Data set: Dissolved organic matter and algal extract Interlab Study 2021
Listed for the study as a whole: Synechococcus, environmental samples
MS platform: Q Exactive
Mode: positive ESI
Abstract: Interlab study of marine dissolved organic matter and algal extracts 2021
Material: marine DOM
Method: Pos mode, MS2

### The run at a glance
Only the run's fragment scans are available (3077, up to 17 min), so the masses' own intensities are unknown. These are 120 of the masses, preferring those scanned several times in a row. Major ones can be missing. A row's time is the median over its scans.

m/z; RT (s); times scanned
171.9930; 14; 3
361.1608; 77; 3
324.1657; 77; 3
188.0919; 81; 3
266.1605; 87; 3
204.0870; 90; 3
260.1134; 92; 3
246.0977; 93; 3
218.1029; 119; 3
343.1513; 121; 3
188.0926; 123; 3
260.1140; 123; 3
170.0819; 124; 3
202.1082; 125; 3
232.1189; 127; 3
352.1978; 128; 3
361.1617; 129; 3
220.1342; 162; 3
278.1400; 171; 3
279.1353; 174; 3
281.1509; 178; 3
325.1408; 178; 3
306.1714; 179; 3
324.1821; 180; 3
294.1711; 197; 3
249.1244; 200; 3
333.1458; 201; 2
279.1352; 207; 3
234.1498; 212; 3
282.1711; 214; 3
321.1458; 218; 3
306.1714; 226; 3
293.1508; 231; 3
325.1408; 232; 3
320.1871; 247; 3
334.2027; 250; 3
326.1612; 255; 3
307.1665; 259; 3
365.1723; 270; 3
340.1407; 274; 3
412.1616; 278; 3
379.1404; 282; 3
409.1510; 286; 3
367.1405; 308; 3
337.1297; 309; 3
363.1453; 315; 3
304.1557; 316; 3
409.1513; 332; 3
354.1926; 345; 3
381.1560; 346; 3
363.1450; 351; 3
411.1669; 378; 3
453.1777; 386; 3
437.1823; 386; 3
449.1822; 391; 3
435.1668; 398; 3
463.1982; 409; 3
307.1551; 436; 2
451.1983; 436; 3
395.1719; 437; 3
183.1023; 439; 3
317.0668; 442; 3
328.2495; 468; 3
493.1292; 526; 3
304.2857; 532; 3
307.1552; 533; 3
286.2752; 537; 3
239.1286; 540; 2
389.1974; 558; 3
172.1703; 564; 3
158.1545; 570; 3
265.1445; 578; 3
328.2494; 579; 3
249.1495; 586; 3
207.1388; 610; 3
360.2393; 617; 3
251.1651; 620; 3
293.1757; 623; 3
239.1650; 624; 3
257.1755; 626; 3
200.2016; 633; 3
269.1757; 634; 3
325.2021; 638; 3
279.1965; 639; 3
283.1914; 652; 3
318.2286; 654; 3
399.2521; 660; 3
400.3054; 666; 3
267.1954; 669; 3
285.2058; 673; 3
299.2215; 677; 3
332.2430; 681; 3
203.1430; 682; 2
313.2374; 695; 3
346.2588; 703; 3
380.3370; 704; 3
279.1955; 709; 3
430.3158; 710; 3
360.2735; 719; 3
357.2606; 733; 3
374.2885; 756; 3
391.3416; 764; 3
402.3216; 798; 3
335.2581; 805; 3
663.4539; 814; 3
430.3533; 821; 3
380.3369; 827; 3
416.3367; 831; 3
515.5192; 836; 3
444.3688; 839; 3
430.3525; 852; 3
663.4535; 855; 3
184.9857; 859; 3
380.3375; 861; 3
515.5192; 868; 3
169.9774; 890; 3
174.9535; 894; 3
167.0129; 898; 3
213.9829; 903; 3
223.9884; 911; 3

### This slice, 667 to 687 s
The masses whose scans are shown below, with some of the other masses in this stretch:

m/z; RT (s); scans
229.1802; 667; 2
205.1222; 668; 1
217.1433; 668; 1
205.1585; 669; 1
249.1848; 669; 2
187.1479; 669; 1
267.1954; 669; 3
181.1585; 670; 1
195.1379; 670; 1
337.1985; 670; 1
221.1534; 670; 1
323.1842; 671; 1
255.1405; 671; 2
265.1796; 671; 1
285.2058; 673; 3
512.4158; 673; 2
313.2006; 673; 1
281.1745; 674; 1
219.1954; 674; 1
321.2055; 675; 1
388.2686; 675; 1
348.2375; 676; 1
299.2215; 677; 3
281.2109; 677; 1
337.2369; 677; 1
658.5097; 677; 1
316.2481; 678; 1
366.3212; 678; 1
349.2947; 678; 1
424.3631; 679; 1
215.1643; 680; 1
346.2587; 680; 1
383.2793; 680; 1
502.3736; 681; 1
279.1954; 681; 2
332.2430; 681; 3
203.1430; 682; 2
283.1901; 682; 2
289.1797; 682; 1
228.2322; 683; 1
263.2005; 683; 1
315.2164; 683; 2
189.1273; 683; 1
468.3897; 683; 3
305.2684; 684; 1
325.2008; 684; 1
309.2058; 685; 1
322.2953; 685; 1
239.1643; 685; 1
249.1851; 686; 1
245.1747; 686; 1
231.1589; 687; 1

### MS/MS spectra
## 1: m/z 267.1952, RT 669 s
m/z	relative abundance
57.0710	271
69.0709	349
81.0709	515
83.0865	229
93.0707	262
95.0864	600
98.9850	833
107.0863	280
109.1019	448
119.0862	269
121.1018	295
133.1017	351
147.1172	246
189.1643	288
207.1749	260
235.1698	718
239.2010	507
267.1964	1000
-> The ion is C16H27O3+. This scan alone may not settle the call.
Peak assignments:
  267.1964 C16H27O3+ (precursor)
  207.1749 C14H23O+ loss of C2H4O2
  189.1643 C14H21+ loss of C2H6O3
  147.1172 C11H15+
  119.0862 C9H11+
  109.1019 C8H13+
  107.0863 C8H11+
  95.0864 C7H11+
  93.0707 C7H9+
  83.0865 C6H11+
  81.0709 C6H9+
  69.0709 C5H9+
  57.0710 C4H9+

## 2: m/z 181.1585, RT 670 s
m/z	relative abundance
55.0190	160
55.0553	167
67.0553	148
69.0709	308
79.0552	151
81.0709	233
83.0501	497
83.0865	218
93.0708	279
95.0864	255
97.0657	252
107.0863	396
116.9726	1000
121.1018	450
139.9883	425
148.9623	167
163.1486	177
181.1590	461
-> The ion is C12H21O+.
Peak assignments:
  181.1590 C12H21O+ (precursor)
  163.1486 C12H19+ loss of H2O
  107.0863 C8H11+ loss of C4H10O
  97.0657 C6H9O+ loss of C6H12
  95.0864 C7H11+ loss of C5H10O
  93.0708 C7H9+ loss of C5H12O
  83.0865 C6H11+ loss of C6H10O
  83.0501 C5H7O+ loss of C7H14
  81.0709 C6H9+
  79.0552 C6H7+
  69.0709 C5H9+
  67.0553 C5H7+
  55.0553 C4H7+
  55.0190 C3H3O+

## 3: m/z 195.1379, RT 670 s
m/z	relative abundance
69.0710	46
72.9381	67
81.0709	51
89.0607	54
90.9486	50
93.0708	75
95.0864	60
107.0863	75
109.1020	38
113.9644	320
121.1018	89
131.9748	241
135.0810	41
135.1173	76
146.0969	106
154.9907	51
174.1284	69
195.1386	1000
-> The ion is C12H19O2+.

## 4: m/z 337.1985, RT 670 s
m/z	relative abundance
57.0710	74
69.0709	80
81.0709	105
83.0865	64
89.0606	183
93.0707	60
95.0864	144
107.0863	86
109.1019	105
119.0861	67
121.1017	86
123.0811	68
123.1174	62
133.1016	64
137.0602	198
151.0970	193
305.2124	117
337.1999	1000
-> Best ion formula, uncertain: C17H30NaO5+. This ion alone may not settle the call.
Peak assignments:
  337.1999 C17H30NaO5+ (precursor)
  151.0970 C6H15O4+
  137.0602 C8H9O2+
  123.1174 C9H15+
  119.0861 C9H11+
  109.1019 C8H13+
  107.0863 C8H11+
  95.0864 C7H11+
  93.0707 C7H9+
  83.0865 C6H11+
  81.0709 C6H9+
  69.0709 C5H9+
  57.0710 C4H9+

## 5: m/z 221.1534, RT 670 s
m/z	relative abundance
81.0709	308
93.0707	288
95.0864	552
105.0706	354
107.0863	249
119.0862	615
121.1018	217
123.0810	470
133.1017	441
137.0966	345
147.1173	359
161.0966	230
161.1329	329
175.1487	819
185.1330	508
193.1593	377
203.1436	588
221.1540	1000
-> The ion is C14H21O2+.
Peak assignments:
  221.1540 C14H21O2+ (precursor)
  203.1436 C14H19O+ loss of H2O
  193.1593 C13H21O+ loss of CO
  185.1330 C14H17+ loss of 2 H2O
  175.1487 C13H19+ loss of CH2O2
  161.1329 C12H17+ loss of C2H4O2
  161.0966 C11H13O+ loss of C3H8O
  147.1173 C11H15+ loss of C3H6O2
  137.0966 C9H13O+ loss of C5H8O
  119.0862 C9H11+
  107.0863 C8H11+
  105.0706 C8H9+
  95.0864 C7H11+
  93.0707 C7H9+
  81.0709 C6H9+

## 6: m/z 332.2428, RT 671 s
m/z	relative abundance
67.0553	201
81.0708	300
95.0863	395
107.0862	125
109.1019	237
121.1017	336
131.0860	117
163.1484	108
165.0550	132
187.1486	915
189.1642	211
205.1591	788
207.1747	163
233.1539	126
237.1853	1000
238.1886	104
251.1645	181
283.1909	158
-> Best ion formula, uncertain: C17H34NO5+. This scan alone may not settle the call.

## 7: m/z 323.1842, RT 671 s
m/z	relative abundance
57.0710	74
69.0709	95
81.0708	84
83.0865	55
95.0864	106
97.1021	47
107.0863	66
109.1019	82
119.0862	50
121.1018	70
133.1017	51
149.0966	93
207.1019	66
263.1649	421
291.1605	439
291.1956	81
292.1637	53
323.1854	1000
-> Neutral losses: C2H4O2 to 263.1649. Fragments with one fitting formula: 119.0862 C9H11+, 109.1019 C8H13+, 107.0863 C8H11+, 97.1021 C7H13+, 95.0864 C7H11+, 83.0865 C6H11+, 81.0708 C6H9+, 69.0709 C5H9+, 57.0710 C4H9+. Tentative formulas, best first: C16H28NaO5+ 0.18.

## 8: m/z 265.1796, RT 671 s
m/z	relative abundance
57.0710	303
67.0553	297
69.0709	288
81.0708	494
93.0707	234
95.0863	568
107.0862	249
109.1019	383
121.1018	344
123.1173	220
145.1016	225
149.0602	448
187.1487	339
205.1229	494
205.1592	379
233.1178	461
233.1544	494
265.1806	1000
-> Best ion formula, uncertain: C16H25O3+. This scan alone may not settle the call.
Peak assignments:
  265.1806 C16H25O3+ (precursor)
  233.1544 C15H21O2+ loss of CH4O
  205.1229 C13H17O2+ loss of C3H8O
  187.1487 C14H19+ loss of C2H6O3
  149.0602 C9H9O2+
  123.1173 C9H15+
  109.1019 C8H13+
  107.0862 C8H11+
  95.0863 C7H11+
  93.0707 C7H9+
  81.0708 C6H9+
  69.0709 C5H9+
  67.0553 C5H7+
  57.0710 C4H9+

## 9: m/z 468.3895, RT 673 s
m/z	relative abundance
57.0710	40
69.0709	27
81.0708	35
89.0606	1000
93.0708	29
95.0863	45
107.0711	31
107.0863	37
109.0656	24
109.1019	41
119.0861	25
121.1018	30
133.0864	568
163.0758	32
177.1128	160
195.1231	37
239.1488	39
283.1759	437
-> Ion C24H54NO7+, likely [M+NH4]+ of C24H50O7; structure open.
Peak assignments:
  109.1019 C8H13+
  95.0863 C7H11+
Structure candidates for C24H50O7 [M+NH4]+, most likely first:
  Hexaethylene glycol monododecyl ether, CCCCCCCCCCCCOCCOCCOCCOCCOCCOCCO: 0.38
  CCCCCCCCCCC(C)OCCOCCOCCOCCOCCOCCO (in silico): 0.05
  other: 0.57

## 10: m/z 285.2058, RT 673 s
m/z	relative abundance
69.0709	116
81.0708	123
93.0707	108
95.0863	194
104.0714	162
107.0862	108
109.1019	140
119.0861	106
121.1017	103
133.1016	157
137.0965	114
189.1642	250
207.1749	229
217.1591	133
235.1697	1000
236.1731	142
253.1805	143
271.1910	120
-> Best ion formula, uncertain: C16H29O4+. This ion alone may not settle the call.

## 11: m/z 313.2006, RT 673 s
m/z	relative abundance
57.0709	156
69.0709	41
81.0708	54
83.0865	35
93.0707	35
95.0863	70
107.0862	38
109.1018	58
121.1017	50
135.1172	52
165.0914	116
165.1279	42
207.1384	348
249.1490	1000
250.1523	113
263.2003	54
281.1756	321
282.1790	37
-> Ion C17H29O5+, likely [M+H]+ of C17H28O5; structure open.

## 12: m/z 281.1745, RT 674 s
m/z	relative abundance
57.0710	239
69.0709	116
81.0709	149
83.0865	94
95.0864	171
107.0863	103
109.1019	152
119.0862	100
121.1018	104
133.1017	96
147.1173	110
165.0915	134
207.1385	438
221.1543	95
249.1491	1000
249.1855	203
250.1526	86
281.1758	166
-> Best ion formula, uncertain: C14H26NaO4+.
Peak assignments:
  281.1758 C14H26NaO4+ (precursor)
  249.1491 C13H22NaO3+ loss of CH4O
  221.1543 C14H21O2+
  207.1385 C13H19O2+
  147.1173 C11H15+
  119.0862 C9H11+
  109.1019 C8H13+
  107.0863 C8H11+
  95.0864 C7H11+
  83.0865 C6H11+
  81.0709 C6H9+
  69.0709 C5H9+
  57.0710 C4H9+

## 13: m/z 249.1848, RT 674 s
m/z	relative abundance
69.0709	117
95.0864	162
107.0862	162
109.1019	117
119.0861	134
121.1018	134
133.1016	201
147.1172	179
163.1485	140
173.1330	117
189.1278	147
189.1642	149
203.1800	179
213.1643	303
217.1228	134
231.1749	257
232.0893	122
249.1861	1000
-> The ion is C16H25O2+.
Peak assignments:
  249.1861 C16H25O2+ (precursor)
  203.1800 C15H23+ loss of CH2O2
  173.1330 C13H17+ loss of C3H8O2
  163.1485 C12H19+ loss of C4H6O2
  147.1172 C11H15+
  119.0861 C9H11+
  109.1019 C8H13+
  107.0862 C8H11+
  95.0864 C7H11+
  69.0709 C5H9+

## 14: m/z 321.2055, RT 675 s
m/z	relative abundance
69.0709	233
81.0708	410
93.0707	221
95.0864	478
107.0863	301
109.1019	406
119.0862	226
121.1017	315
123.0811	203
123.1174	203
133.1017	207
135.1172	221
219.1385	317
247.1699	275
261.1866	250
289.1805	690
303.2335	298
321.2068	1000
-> The ion is C19H29O4+.
Peak assignments:
  321.2068 C19H29O4+ (precursor)
  261.1866 C17H25O2+ loss of C2H4O2
  135.1172 C10H15+
  123.1174 C9H15+
  119.0862 C9H11+
  109.1019 C8H13+
  107.0863 C8H11+
  95.0864 C7H11+
  93.0707 C7H9+
  81.0708 C6H9+
  69.0709 C5H9+

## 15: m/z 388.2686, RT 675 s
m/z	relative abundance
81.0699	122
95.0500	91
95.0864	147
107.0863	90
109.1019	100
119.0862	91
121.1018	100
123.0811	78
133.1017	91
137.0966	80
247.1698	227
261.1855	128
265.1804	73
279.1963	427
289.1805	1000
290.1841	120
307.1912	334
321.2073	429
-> Ion C20H38NO6+, likely [M+NH4]+ of C20H34O6; structure open.

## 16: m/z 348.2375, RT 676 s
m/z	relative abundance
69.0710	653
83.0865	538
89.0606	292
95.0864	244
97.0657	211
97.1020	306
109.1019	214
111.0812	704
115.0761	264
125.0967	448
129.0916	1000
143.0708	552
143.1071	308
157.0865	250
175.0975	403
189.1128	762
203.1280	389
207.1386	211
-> Ion C17H34NO6+, likely [M+NH4]+ of C17H30O6; structure open.
Peak assignments:
  189.1128 C9H17O4+
  175.0975 C8H15O4+
  157.0865 C8H13O3+
  143.1071 C8H15O2+
  143.0708 C7H11O3+
  129.0916 C7H13O2+
  125.0967 C8H13O+
  115.0761 C6H11O2+
  111.0812 C7H11O+
  109.1019 C8H13+
  97.1020 C7H13+
  97.0657 C6H9O+
  95.0864 C7H11+
  89.0606 C4H9O2+
  83.0865 C6H11+
  69.0710 C5H9+

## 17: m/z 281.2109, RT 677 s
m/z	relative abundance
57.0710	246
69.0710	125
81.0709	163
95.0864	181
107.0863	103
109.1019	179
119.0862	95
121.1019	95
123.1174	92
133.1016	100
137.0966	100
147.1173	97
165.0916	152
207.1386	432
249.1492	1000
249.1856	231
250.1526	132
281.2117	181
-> The ion is C17H29O3+.
Peak assignments:
  281.2117 C17H29O3+ (precursor)
  249.1856 C16H25O2+ loss of CH4O
  207.1386 C13H19O2+ loss of C4H10O
  165.0916 C10H13O2+
  147.1173 C11H15+
  137.0966 C9H13O+
  123.1174 C9H15+
  119.0862 C9H11+
  109.1019 C8H13+
  107.0863 C8H11+
  95.0864 C7H11+
  81.0709 C6H9+
  69.0710 C5H9+
  57.0710 C4H9+

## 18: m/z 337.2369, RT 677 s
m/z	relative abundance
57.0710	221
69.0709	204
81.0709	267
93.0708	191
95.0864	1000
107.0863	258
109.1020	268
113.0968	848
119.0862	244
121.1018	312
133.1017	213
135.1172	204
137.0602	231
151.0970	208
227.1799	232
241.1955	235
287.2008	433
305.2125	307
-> Ion C20H33O4+, likely [M+H]+ of C20H32O4; structure open.
Peak assignments:
  305.2125 C19H29O3+ loss of CH4O
  151.0970 C6H15O4+
  137.0602 C8H9O2+
  135.1172 C10H15+
  119.0862 C9H11+
  113.0968 C7H13O+
  109.1020 C8H13+
  107.0863 C8H11+
  95.0864 C7H11+
  93.0708 C7H9+
  81.0709 C6H9+
  69.0709 C5H9+
  57.0710 C4H9+

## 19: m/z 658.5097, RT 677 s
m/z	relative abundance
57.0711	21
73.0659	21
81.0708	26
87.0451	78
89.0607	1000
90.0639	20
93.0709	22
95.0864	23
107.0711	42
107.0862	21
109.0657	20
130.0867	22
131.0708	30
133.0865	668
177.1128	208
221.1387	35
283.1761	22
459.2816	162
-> Ion C33H72NO11+, likely [M+NH4]+ of C33H68O11; structure open. Likely class: Organooxygen compounds.
Peak assignments:
  459.2816 C20H43O11+
  177.1128 C8H17O4+
  107.0711 C4H11O3+
  89.0607 C4H9O2+
  87.0451 C4H7O2+
Structure candidates for C33H68O11 [M+NH4]+, most likely first:
  C13-Alcohol-10-ethoxylate, CCCCCCCCCCCCCOCCOCCOCCOCCOCCOCCOCCOCCOCCOCCO: 0.23
  CCCCCCCCCCCC(C)OCCOCCOCCOCCOCCOCCOCCOCCOCCOCCO: 0.20
  CC(C)CCCCCCCCCCOCCOCCOCCOCCOCCOCCOCCOCCOCCOCCO: 0.05
  other: 0.52

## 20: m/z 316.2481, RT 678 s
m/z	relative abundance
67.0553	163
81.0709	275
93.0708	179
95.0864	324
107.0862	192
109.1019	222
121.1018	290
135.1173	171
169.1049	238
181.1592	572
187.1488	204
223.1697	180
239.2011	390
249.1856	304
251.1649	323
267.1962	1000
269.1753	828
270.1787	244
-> Ion C17H34NO4+, likely [M+NH4]+ of C17H30O4; structure open.
Peak assignments:
  187.1488 C14H19+
  181.1592 C12H21O+
  135.1173 C10H15+
  109.1019 C8H13+
  107.0862 C8H11+
  95.0864 C7H11+
  93.0708 C7H9+
  81.0709 C6H9+
  67.0553 C5H7+

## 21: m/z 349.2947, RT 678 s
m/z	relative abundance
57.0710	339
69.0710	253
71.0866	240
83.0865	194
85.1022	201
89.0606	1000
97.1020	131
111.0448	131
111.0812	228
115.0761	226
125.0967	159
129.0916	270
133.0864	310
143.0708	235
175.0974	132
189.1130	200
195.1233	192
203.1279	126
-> Best ion formula, uncertain: C19H41O5+. This scan alone may not settle the call.
Peak assignments:
  195.1233 C8H19O5+
  189.1130 C9H17O4+
  175.0974 C8H15O4+
  143.0708 C7H11O3+
  129.0916 C7H13O2+
  125.0967 C8H13O+
  115.0761 C6H11O2+
  111.0812 C7H11O+
  111.0448 C6H7O2+
  97.1020 C7H13+
  85.1022 C6H13+
  83.0865 C6H11+
  71.0866 C5H11+
  69.0710 C5H9+
  57.0710 C4H9+
Structure candidates for C19H40O5 [M+H]+, most likely first:
  2-[2-[2-(2-undecoxyethoxy)ethoxy]ethoxy]ethanol, CCCCCCCCCCCOCCOCCOCCOCCO: 0.27
  other: 0.73

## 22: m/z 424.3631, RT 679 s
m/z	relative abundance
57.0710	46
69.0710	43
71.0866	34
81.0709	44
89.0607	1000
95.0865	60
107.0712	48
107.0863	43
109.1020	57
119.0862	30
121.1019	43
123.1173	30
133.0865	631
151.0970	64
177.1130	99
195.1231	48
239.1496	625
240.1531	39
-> [M+NH4]+ of C22H46O6; a weak lead is Laureth-5, CCCCCCCCCCCCOCCOCCOCCOCCOCCO or something close to it.
Peak assignments:
  151.0970 C6H15O4+
  109.1020 C8H13+
  107.0863 C8H11+
  107.0712 C4H11O3+
  95.0865 C7H11+
  81.0709 C6H9+
  69.0710 C5H9+
  57.0710 C4H9+

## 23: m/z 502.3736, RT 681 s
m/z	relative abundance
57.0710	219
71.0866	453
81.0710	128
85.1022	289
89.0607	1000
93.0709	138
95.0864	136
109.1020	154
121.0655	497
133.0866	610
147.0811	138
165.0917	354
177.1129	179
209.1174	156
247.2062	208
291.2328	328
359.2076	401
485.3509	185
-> Ion C27H52NO7+, likely [M+NH4]+ of C27H48O7; structure open. Likely class: Benzene and substituted derivatives.
Peak assignments:
  485.3509 C27H49O7+ loss of NH3
  359.2076 C18H31O7+
  165.0917 C10H13O2+
  147.0811 C10H11O+
  121.0655 C8H9O+
  109.1020 C8H13+
  95.0864 C7H11+
  93.0709 C7H9+
  85.1022 C6H13+
  81.0710 C6H9+
  71.0866 C5H11+
  57.0710 C4H9+
Structure candidates for C27H48O7 [M+NH4]+, most likely first:
  CCCCCCC(C)(C)c1ccc(OCCOCCOCCOCCOCCOCCO)cc1: 0.21
  CCCCCCCCCc1ccc(OCCOCCOCCOCCOCCOCCO)cc1: 0.14
  other: 0.65

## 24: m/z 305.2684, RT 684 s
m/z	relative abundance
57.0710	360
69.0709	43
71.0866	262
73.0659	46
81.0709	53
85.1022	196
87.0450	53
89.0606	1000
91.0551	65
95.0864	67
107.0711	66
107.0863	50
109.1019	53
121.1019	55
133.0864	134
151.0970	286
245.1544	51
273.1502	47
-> [M+H]+ of C17H36O4; a weak lead is 2-[2-(2-undecoxyethoxy)ethoxy]ethanol, CCCCCCCCCCCOCCOCCOCCO or something close to it. Likely class: Organooxygen compounds.
Peak assignments:
  151.0970 C6H15O4+
  109.1019 C8H13+
  107.0863 C8H11+
  107.0711 C4H11O3+
  95.0864 C7H11+
  91.0551 C7H7+
  87.0450 C4H7O2+
  85.1022 C6H13+
  81.0709 C6H9+
  73.0659 C4H9O+
  71.0866 C5H11+
  69.0709 C5H9+
  57.0710 C4H9+

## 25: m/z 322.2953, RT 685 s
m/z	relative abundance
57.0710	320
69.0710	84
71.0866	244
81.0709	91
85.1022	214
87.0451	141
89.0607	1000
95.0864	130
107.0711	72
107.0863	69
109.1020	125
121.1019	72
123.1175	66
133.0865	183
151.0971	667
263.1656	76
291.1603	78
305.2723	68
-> Elutes with scan 24, and the two masses fit one molecule, C17H36O4, as [M+H]+ there and [M+NH4]+ here. [M+NH4]+ of C17H36O4; a weak lead is 2-[2-(2-undecoxyethoxy)ethoxy]ethanol, CCCCCCCCCCCOCCOCCOCCO or something close to it. Likely class: Organooxygen compounds.
Peak assignments:
  305.2723 C17H37O4+ loss of NH3
  151.0971 C6H15O4+
  123.1175 C9H15+
  109.1020 C8H13+
  107.0863 C8H11+
  107.0711 C4H11O3+
  95.0864 C7H11+
  87.0451 C4H7O2+
  85.1022 C6H13+
  81.0709 C6H9+
  71.0866 C5H11+
  69.0710 C5H9+
  57.0710 C4H9+

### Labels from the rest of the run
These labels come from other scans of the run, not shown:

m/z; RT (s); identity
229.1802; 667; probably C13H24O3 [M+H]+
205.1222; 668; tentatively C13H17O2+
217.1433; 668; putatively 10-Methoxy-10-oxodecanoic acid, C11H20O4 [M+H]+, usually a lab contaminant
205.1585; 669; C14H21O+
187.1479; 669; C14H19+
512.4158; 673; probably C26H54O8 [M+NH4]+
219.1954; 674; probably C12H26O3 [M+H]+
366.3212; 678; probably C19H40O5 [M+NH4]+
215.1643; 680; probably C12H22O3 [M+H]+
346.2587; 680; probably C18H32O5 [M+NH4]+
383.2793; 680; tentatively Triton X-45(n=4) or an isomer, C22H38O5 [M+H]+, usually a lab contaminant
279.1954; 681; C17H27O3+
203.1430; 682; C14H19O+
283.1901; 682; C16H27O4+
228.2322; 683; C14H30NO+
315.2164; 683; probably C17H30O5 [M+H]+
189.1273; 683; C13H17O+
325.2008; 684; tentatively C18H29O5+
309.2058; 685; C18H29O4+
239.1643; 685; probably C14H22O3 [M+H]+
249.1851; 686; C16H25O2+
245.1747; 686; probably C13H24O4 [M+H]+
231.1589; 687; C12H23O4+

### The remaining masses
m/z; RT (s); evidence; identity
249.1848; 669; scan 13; C16H25O2+
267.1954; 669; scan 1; probably C16H27O3+
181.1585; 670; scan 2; C12H21O+
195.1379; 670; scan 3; probably C12H19O2+
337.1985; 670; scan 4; tentatively C17H30NaO5+
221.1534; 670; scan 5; C14H21O2+
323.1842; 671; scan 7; not assigned
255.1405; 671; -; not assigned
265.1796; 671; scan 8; tentatively C16H25O3+
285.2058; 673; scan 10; tentatively C16H29O4+
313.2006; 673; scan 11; probably C17H28O5 [M+H]+
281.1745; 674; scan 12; tentatively C14H26NaO4+
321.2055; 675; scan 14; C19H29O4+
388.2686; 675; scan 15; probably C20H34O6 [M+NH4]+
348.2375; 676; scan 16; probably C17H30O6 [M+NH4]+
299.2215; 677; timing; probably [M+H]+ of the molecule that gives 316.2481 (C17H30O4)
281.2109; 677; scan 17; C17H29O3+
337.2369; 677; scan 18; probably C20H32O4 [M+H]+
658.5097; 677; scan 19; probably C33H68O11 [M+NH4]+
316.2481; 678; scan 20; probably C17H30O4 [M+NH4]+
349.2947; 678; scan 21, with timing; probably [M+H]+ of the molecule that gives 366.3212 (C19H40O5)
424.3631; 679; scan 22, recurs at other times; tentatively Laureth-5 or an isomer, C22H46O6 [M+NH4]+, usually a lab contaminant (perhaps background, or a peak's tail)
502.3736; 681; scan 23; probably C27H48O7 [M+NH4]+
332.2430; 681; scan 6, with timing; probably [M+NH4]+ of the molecule that gives 315.2164 (C17H30O5)
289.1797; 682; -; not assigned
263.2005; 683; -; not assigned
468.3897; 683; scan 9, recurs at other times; probably C24H50O7 [M+NH4]+ (perhaps background, or a peak's tail)
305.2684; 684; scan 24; tentatively 2-[2-(2-undecoxyethoxy)ethoxy]ethanol or an isomer, C17H36O4 [M+H]+, usually a lab contaminant
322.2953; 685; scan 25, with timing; probably [M+NH4]+ of the molecule that gives 305.2684 (tentatively 2-[2-(2-undecoxyethoxy)ethoxy]ethanol or an isomer), usually a lab contaminant

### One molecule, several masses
- At 678 s, 2 masses probably come from one molecule, C17H30O4: 316.2481 [M+NH4]+ and 299.2215 [M+H]+.
- At 678 s, 2 masses probably come from one molecule, C19H40O5: 366.3212 [M+NH4]+ and 349.2947 [M+H]+.
- At 683 s, 2 masses probably come from one molecule, C17H30O5: 315.2164 [M+H]+ and 332.2430 [M+NH4]+.
- At 684 s, 2 masses probably come from one molecule, tentatively 2-[2-(2-undecoxyethoxy)ethoxy]ethanol or an isomer (C17H36O4), usually a lab contaminant: 305.2684 [M+H]+ and 322.2953 [M+NH4]+.